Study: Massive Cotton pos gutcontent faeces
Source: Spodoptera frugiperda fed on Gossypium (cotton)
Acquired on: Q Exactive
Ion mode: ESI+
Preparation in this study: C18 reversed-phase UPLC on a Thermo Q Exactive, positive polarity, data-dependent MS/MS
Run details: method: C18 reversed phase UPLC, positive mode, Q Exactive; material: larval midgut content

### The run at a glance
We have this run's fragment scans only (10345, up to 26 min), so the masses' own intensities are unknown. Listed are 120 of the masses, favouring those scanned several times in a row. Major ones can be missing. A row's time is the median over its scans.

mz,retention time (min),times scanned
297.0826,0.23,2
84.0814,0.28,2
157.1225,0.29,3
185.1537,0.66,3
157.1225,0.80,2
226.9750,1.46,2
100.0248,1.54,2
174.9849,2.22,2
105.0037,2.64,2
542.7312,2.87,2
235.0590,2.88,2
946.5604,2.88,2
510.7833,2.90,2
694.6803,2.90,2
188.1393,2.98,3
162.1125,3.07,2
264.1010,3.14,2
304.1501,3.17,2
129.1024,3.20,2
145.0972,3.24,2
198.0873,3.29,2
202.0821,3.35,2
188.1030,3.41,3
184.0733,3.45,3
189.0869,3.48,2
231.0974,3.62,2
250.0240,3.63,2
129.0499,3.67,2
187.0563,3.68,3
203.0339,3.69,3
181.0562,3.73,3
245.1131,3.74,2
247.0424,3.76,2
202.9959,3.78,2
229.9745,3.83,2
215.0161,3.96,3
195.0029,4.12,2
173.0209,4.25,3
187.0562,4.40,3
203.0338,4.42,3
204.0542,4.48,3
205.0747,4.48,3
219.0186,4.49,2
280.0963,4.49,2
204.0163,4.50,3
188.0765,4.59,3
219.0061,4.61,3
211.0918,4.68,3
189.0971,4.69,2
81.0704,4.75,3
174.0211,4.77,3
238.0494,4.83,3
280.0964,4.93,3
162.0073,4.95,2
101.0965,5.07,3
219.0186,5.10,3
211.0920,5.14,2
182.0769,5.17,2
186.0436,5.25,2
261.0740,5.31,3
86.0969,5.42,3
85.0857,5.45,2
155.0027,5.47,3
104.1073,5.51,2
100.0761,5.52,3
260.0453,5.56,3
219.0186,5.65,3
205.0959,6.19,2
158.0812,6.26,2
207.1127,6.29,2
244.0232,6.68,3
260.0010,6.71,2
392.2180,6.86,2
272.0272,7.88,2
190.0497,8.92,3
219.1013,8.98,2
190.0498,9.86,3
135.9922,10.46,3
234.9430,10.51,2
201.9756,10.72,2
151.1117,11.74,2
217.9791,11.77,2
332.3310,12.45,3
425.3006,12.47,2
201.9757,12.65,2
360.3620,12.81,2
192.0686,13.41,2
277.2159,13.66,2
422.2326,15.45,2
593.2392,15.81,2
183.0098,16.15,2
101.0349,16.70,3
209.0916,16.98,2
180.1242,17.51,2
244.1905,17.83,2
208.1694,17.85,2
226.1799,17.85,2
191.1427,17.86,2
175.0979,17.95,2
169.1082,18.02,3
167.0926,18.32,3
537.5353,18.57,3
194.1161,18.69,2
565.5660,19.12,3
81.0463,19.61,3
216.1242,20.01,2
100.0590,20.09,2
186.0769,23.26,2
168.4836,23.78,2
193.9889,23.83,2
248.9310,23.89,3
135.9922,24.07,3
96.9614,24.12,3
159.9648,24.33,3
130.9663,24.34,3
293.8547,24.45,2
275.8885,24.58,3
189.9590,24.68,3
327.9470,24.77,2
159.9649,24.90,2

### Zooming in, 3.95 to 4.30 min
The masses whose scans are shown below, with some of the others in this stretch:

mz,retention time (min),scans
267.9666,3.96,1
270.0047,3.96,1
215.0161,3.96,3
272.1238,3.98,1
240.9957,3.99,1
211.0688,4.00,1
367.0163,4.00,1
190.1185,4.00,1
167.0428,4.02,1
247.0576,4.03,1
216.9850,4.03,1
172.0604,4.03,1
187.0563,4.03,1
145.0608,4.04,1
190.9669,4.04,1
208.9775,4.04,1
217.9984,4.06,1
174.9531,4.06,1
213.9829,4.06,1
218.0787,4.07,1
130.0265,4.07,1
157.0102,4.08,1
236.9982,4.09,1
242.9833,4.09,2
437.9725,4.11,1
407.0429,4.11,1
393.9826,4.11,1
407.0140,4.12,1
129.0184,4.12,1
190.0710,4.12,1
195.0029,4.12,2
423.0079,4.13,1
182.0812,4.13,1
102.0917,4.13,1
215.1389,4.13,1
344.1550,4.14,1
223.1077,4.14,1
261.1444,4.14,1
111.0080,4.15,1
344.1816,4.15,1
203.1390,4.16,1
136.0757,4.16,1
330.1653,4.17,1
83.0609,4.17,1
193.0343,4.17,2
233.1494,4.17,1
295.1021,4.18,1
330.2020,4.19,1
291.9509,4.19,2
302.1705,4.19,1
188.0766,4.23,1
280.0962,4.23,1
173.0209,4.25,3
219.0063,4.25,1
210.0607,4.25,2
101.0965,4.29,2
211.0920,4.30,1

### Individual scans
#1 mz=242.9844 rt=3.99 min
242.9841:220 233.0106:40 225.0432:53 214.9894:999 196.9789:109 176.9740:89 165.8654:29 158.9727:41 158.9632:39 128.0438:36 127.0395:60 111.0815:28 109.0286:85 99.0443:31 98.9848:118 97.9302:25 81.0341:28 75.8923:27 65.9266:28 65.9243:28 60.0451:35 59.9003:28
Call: Losses from the precursor: CO to 214.9894, CH2O2 to 196.9789. No formula scored well. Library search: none.

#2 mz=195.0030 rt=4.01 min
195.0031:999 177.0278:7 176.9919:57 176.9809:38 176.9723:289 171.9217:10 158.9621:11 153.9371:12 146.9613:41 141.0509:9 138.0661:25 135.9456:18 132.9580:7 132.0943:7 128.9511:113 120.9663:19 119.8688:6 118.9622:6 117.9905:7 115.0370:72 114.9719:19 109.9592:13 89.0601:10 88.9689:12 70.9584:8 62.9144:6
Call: Composition C3H9NaO6P+; not identified further.

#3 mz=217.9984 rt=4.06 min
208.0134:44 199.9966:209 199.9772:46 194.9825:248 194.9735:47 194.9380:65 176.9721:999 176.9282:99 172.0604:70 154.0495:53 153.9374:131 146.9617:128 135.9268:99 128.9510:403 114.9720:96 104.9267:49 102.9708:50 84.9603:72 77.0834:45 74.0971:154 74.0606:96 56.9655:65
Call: Reads as inorganic or metal-containing ion. (p = 0.80)

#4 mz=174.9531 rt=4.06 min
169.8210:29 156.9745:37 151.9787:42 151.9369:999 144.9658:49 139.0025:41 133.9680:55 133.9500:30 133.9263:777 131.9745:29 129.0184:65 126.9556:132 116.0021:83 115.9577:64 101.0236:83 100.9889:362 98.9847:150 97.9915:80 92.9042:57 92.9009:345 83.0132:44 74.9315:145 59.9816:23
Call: Reads as inorganic or metal-containing ion. (p = 0.80)

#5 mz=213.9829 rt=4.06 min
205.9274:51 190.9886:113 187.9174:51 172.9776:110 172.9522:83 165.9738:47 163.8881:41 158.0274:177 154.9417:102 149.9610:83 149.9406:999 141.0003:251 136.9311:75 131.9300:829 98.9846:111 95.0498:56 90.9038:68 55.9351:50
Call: Reads as inorganic or metal-containing ion. (p = 0.80)

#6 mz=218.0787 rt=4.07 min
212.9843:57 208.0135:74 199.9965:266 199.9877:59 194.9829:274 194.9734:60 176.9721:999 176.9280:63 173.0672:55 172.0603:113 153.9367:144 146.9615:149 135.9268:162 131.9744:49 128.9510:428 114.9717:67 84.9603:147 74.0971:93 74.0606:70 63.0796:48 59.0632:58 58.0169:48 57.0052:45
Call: Best ion formula, uncertain: C10H13NNaO3+. Another ion of the same compound would help confirm this. Much of the strong signal is not assigned to this ion.

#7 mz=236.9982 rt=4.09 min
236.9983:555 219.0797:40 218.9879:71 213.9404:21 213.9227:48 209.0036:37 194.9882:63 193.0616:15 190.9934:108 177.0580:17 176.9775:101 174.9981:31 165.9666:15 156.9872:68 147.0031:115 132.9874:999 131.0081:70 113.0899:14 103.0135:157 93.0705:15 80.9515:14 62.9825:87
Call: Reads as inorganic or metal-containing ion. This scan alone may not settle the call. (p = 0.78)

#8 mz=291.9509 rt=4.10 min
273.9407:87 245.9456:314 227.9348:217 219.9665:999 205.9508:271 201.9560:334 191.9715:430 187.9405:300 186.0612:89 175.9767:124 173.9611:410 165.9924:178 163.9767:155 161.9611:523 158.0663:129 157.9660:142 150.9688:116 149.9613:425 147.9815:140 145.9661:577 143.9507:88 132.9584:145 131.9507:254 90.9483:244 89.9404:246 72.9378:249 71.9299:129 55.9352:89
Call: Reads as inorganic or metal-containing ion. (p = 0.80)

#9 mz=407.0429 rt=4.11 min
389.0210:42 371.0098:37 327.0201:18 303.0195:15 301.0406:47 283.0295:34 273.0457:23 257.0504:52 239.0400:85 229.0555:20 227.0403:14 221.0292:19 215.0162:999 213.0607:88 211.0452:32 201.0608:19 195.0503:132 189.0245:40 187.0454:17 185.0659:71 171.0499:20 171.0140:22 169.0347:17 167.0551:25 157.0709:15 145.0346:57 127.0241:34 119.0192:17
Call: [2M+Na]+ of C6H8O7, probably Citric acid, O=C(O)CC(O)(CC(=O)O)C(=O)O. Another ion of the same compound would help confirm this. (p = 0.82).
Annotated peaks: 301.0406: C8H13O12+; 257.0504: C7H13O10+; 239.0400: C7H11O9+; 215.0162: C6H8NaO7+; 213.0607: C6H13O8+; 195.0503: C6H11O7+; 185.0659: C5H13O7+

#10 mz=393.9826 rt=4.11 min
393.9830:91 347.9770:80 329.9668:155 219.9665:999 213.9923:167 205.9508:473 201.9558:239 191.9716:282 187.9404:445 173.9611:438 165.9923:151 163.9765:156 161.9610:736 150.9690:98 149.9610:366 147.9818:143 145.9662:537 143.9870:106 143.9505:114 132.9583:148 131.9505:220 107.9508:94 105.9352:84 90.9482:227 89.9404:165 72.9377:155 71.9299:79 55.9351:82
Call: Reads as inorganic or metal-containing ion. (p = 0.80)

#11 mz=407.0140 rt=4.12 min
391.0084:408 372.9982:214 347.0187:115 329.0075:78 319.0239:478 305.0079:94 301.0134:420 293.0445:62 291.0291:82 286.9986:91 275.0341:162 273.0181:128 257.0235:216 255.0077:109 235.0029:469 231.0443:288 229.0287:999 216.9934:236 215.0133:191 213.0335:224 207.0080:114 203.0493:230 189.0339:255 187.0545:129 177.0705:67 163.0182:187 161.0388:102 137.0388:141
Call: Candidate ion formulas, none certain: C11H11N4O11S+ 0.12. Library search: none.

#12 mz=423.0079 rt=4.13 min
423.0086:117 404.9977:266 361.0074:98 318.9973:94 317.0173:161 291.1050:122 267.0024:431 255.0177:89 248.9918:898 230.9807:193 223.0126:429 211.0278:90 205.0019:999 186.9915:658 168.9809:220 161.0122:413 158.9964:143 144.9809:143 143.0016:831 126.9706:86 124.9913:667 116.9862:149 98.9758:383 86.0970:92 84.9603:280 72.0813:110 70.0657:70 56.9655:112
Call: Likely calcium adduct ion: CaC13H14NO11Na+. (p = 0.69)

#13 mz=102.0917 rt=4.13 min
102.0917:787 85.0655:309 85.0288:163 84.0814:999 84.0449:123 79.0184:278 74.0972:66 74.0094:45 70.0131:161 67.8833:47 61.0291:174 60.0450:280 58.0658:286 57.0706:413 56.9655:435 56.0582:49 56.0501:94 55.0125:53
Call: Best ion formula, uncertain: C5H12NO+. (p = 0.57).
Annotated peaks: 102.0917: precursor; 85.0655: C5H9O+; 84.0814: C5H10N+; 74.0972: C4H12N+; 60.0450: C2H6NO+; 58.0658: C3H8N+; 57.0706: C4H9+; 56.0501: C3H6N+

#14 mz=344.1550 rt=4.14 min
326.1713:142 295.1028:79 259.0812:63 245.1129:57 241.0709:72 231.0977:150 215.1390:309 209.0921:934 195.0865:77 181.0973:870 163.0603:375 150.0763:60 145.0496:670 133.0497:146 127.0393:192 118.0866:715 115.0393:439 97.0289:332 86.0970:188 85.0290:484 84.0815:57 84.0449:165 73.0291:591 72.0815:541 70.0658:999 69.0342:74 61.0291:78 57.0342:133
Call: Low-mass fragments fit 127.0393 C6H7O3+, 118.0866 C5H12NO2+, 115.0393 C5H7O3+, 97.0289 C5H5O2+, 86.0970 C5H12N+, 85.0290 C4H5O2+, 84.0815 C5H10N+, 84.0449 C4H6NO+, 73.0291 C3H5O2+, 72.0815 C4H10N+, 70.0658 C4H8N+, 69.0342 C4H5O+, 61.0291 C2H5O2+, 57.0342 C3H5O+. No formula scored well. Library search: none.

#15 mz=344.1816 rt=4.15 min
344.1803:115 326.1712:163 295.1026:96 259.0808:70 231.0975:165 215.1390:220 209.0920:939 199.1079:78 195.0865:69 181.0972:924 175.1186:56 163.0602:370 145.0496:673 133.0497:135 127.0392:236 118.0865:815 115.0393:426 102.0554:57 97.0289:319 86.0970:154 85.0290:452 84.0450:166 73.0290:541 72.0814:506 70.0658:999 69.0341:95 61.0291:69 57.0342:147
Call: [M+H]+ of C15H25N3O6; a weak lead is Glu-Pro-Val, CC(C)C(NC(=O)C1CCCN1C(=O)C(N)CCC(=O)O)C(=O)O or something close to it. (p = 0.50).
Annotated peaks: 344.1803: precursor; 326.1712: C15H24N3O5+; 231.0975: C9H15N2O5+; 215.1390: C10H19N2O3+; 209.0920: C10H13N2O3+; 199.1079: C9H15N2O3+; 195.0865: C7H15O6+; 181.0972: C9H13N2O2+; 163.0602: C6H11O5+; 145.0496: C6H9O4+; 133.0497: C5H9O4+; 127.0392: C6H7O3+; 118.0865: C5H12NO2+; 115.0393: C5H7O3+; 102.0554: C4H8NO2+; 97.0289: C5H5O2+; 86.0970: C5H12N+; 85.0290: C4H5O2+; 84.0450: C4H6NO+; 73.0290: C3H5O2+; 72.0814: C4H10N+; 70.0658: C4H8N+; 69.0341: C4H5O+; 61.0291: C2H5O2+; 57.0342: C3H5O+
Candidates for C15H25N3O6 [M+H]+, with the chance of each: Glu-Pro-Val, CC(C)C(NC(=O)C1CCCN1C(=O)C(N)CCC(=O)O)C(=O)O, p=0.12; other, p=0.88

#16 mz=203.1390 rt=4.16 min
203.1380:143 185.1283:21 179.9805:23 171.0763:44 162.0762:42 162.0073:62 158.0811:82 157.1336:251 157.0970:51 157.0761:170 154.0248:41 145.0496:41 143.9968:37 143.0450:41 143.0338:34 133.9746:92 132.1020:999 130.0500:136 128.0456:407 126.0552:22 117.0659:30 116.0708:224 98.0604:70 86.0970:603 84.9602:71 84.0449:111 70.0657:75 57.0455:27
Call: [M+H]+ of C9H18N2O3; a weak lead is Ala-Leu, CC(C)CC(NC(=O)C(C)N)C(=O)O or something close to it. (p = 0.58). Class: Carboxylic acids and derivatives.
Annotated peaks: 203.1380: precursor; 157.1336: C8H17N2O+; 157.0970: C7H13N2O2+; 132.1020: C6H14NO2+; 130.0500: C5H8NO3+; 116.0708: C5H10NO2+; 98.0604: C5H8NO+; 86.0970: C5H12N+; 84.0449: C4H6NO+; 70.0657: C4H8N+

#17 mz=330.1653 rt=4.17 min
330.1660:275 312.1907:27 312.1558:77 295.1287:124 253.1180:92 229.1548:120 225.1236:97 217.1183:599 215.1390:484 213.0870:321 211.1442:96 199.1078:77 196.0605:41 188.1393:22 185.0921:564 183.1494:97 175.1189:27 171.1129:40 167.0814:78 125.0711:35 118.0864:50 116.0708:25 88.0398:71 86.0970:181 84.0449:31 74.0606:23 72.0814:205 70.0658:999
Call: [M+H]+ of C14H23N3O6; a weak lead is Asp-Pro-Val, CC(C)C(NC(=O)C1CCCN1C(=O)C(N)CC(=O)O)C(=O)O or something close to it. (p = 0.51).
Annotated peaks: 330.1660: precursor; 312.1558: C14H22N3O5+; 229.1548: C11H21N2O3+; 225.1236: C11H17N2O3+; 217.1183: C9H17N2O4+; 215.1390: C10H19N2O3+; 213.0870: C9H13N2O4+; 211.1442: C11H19N2O2+; 199.1078: C9H15N2O3+; 196.0605: C9H10NO4+; 185.0921: C8H13N2O3+; 183.1494: C10H19N2O+; 171.1129: C8H15N2O2+; 167.0814: C8H11N2O2+; 118.0864: C5H12NO2+; 88.0398: C3H6NO2+; 86.0970: C5H12N+; 72.0814: C4H10N+; 70.0658: C4H8N+
Candidates for C14H23N3O6 [M+H]+, with the chance of each: Asp-Pro-Val, CC(C)C(NC(=O)C1CCCN1C(=O)C(N)CC(=O)O)C(=O)O, p=0.41; other, p=0.59

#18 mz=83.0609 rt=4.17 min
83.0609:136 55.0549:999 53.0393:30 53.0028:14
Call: Composition C4H7N2+; not identified further.

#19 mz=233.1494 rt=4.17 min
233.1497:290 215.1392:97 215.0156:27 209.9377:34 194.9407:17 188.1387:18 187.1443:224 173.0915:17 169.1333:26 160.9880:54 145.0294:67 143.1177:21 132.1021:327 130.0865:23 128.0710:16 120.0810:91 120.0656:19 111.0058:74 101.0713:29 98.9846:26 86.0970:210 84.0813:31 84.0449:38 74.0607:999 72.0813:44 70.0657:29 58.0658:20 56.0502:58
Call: Ion C10H21N2O4+, likely [M+H]+ of C10H20N2O4; structure open. (p = 0.96). Class: Carboxylic acids and derivatives.
Annotated peaks: 233.1497: precursor; 215.1392: C10H19N2O3+; 187.1443: C9H19N2O2+; 132.1021: C6H14NO2+; 120.0810: C8H10N+; 86.0970: C5H12N+; 74.0607: C3H8NO+; 72.0813: C4H10N+; 56.0502: C3H6N+

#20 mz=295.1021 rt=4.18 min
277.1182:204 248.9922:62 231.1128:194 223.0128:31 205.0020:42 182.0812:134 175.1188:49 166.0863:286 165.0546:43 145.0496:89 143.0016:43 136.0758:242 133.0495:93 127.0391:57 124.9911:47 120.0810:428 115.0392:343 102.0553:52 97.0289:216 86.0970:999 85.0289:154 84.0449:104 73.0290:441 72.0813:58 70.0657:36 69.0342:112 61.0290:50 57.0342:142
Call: Losses from the precursor: C6H12O6 to 115.0392. Low-mass fragments fit 127.0391 C6H7O3+, 115.0392 C5H7O3+, 102.0553 C4H8NO2+, 97.0289 C5H5O2+, 86.0970 C5H12N+, 85.0289 C4H5O2+, 84.0449 C4H6NO+, 73.0290 C3H5O2+, 72.0813 C4H10N+, 69.0342 C4H5O+, 61.0290 C2H5O2+, 57.0342 C3H5O+. No formula scored well. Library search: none.

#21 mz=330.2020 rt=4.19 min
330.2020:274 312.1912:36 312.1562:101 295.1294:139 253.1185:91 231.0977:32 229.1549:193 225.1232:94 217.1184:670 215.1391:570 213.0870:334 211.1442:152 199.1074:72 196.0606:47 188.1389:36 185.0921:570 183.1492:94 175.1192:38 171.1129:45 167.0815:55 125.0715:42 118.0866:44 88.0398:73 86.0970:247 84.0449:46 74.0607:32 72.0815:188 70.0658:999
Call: [M+H]+ of C15H27N3O5; a weak lead is Ile-Pro-Thr, CCC(C)C(N)C(=O)N1CCCC1C(=O)NC(C(=O)O)C(C)O or something close to it. (p = 0.50).
Annotated peaks: 330.2020: precursor; 253.1185: C12H17N2O4+; 229.1549: C11H21N2O3+; 225.1232: C11H17N2O3+; 217.1184: C9H17N2O4+; 215.1391: C10H19N2O3+; 213.0870: C9H13N2O4+; 211.1442: C11H19N2O2+; 185.0921: C8H13N2O3+; 183.1492: C10H19N2O+; 171.1129: C8H15N2O2+; 167.0815: C8H11N2O2+; 125.0715: C6H9N2O+; 118.0866: C5H12NO2+; 88.0398: C3H6NO2+; 86.0970: C5H12N+; 84.0449: C4H6NO+; 72.0815: C4H10N+; 70.0658: C4H8N+

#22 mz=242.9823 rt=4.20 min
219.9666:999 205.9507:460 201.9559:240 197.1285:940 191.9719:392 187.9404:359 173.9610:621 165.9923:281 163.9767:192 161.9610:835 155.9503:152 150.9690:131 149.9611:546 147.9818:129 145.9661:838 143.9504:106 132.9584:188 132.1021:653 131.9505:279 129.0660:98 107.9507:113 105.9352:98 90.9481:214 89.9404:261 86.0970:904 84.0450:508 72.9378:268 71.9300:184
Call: Reads as inorganic or metal-containing ion. (p = 0.65)

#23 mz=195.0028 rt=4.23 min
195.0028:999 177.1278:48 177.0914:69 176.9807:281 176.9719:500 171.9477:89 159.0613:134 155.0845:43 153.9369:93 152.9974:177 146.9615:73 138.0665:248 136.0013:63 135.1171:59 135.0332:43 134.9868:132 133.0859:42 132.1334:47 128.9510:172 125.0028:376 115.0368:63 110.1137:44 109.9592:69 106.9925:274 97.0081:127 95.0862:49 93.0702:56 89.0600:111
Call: Composition C3H9NaO6P+; not identified further. This scan alone may not settle the call. Much of the strong signal is not assigned to this ion.

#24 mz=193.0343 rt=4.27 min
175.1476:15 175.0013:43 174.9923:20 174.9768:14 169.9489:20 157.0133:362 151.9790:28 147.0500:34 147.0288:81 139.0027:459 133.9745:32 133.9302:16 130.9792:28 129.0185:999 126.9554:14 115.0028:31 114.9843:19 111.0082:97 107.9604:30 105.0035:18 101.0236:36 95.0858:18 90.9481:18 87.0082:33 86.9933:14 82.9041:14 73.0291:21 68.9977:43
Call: Comes out with scan 9, and the two masses fit one molecule, C6H8O7, as [2M+Na]+ there and [M+H]+ here. [M+H]+ of Citric acid (C6H8O7); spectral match. O=C(O)CC(O)(CC(=O)O)C(=O)O Stereochemistry is not determined.
Annotated peaks: 157.0133: C6H5O5+; 147.0288: C5H7O5+; 129.0185: C5H5O4+; 115.0028: C4H3O4+; 111.0082: C5H3O3+; 68.9977: C3HO2+

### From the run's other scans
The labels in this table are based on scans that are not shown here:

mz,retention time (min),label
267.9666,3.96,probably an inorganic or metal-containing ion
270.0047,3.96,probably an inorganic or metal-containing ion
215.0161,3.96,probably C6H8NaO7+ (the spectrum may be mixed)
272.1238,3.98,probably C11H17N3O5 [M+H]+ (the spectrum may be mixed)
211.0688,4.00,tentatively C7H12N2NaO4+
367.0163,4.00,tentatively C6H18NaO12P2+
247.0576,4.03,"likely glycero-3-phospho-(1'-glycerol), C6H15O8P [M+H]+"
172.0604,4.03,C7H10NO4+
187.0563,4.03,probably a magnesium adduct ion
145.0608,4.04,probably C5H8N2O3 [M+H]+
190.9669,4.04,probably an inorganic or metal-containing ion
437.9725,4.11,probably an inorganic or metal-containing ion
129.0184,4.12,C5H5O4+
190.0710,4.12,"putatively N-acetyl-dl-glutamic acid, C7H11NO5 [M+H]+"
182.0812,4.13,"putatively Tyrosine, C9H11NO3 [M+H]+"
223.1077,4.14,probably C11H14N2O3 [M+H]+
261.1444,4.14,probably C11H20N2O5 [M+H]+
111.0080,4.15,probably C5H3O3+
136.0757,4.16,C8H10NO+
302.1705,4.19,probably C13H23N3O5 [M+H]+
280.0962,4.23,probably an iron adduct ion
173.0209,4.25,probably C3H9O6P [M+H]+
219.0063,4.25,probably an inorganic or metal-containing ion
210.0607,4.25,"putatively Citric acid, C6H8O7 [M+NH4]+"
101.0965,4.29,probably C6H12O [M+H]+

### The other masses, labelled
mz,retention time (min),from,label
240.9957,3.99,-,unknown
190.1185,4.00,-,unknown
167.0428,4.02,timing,probably [M+Na]+ of the molecule that gives 145.0608 (C5H8N2O3)
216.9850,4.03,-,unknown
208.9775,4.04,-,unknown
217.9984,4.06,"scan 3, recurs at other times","probably an inorganic or metal-containing ion (perhaps background, or a peak's tail)"
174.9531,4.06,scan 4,probably an inorganic or metal-containing ion
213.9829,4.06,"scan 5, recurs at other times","probably an inorganic or metal-containing ion (perhaps background, or a peak's tail)"
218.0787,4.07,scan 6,tentatively C10H13NNaO3+ (the spectrum may be mixed)
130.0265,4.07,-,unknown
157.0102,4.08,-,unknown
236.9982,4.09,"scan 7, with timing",probably [M+2Na-H]+ of the molecule that gives 193.0343 (putatively Citric acid)
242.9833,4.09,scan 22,probably an inorganic or metal-containing ion
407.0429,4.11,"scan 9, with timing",probably [2M+Na]+ of the molecule that gives 193.0343 (putatively Citric acid)
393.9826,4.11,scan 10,probably an inorganic or metal-containing ion
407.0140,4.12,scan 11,unknown
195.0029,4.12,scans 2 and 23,probably C3H9NaO6P+
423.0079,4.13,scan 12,probably a calcium adduct ion
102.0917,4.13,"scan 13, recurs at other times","tentatively C5H12NO+ (perhaps background, or a peak's tail)"
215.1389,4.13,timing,probably [M+H-H2O]+ of the molecule that gives 233.1494 (C10H20N2O4)
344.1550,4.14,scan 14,unknown
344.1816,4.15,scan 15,"tentatively Glu-Pro-Val or an isomer, C15H25N3O6 [M+H]+"
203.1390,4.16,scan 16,"tentatively Ala-Leu or an isomer, C9H18N2O3 [M+H]+"
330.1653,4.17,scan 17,"tentatively Asp-Pro-Val or an isomer, C14H23N3O6 [M+H]+"
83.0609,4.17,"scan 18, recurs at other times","probably C4H7N2+ (perhaps background, or a peak's tail)"
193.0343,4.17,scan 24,"putatively Citric acid, C6H8O7 [M+H]+"
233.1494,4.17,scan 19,probably C10H20N2O4 [M+H]+
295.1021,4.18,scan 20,unknown
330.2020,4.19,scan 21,"tentatively Ile-Pro-Thr or an isomer, C15H27N3O5 [M+H]+"
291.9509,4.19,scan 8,probably an inorganic or metal-containing ion
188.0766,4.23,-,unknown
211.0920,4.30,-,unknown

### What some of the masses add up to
- At 4.04 min, 2 masses probably come from one molecule, C5H8N2O3: 145.0608 [M+H]+ and 167.0428 [M+Na]+.
- At 4.17 min, 3 masses probably come from one molecule, putatively Citric acid (C6H8O7): 193.0343 [M+H]+, 236.9982 [M+2Na-H]+ and 407.0429 [2M+Na]+.
- At 4.17 min, 2 masses probably come from one molecule, C10H20N2O4: 233.1494 [M+H]+ and 215.1389 [M+H-H2O]+.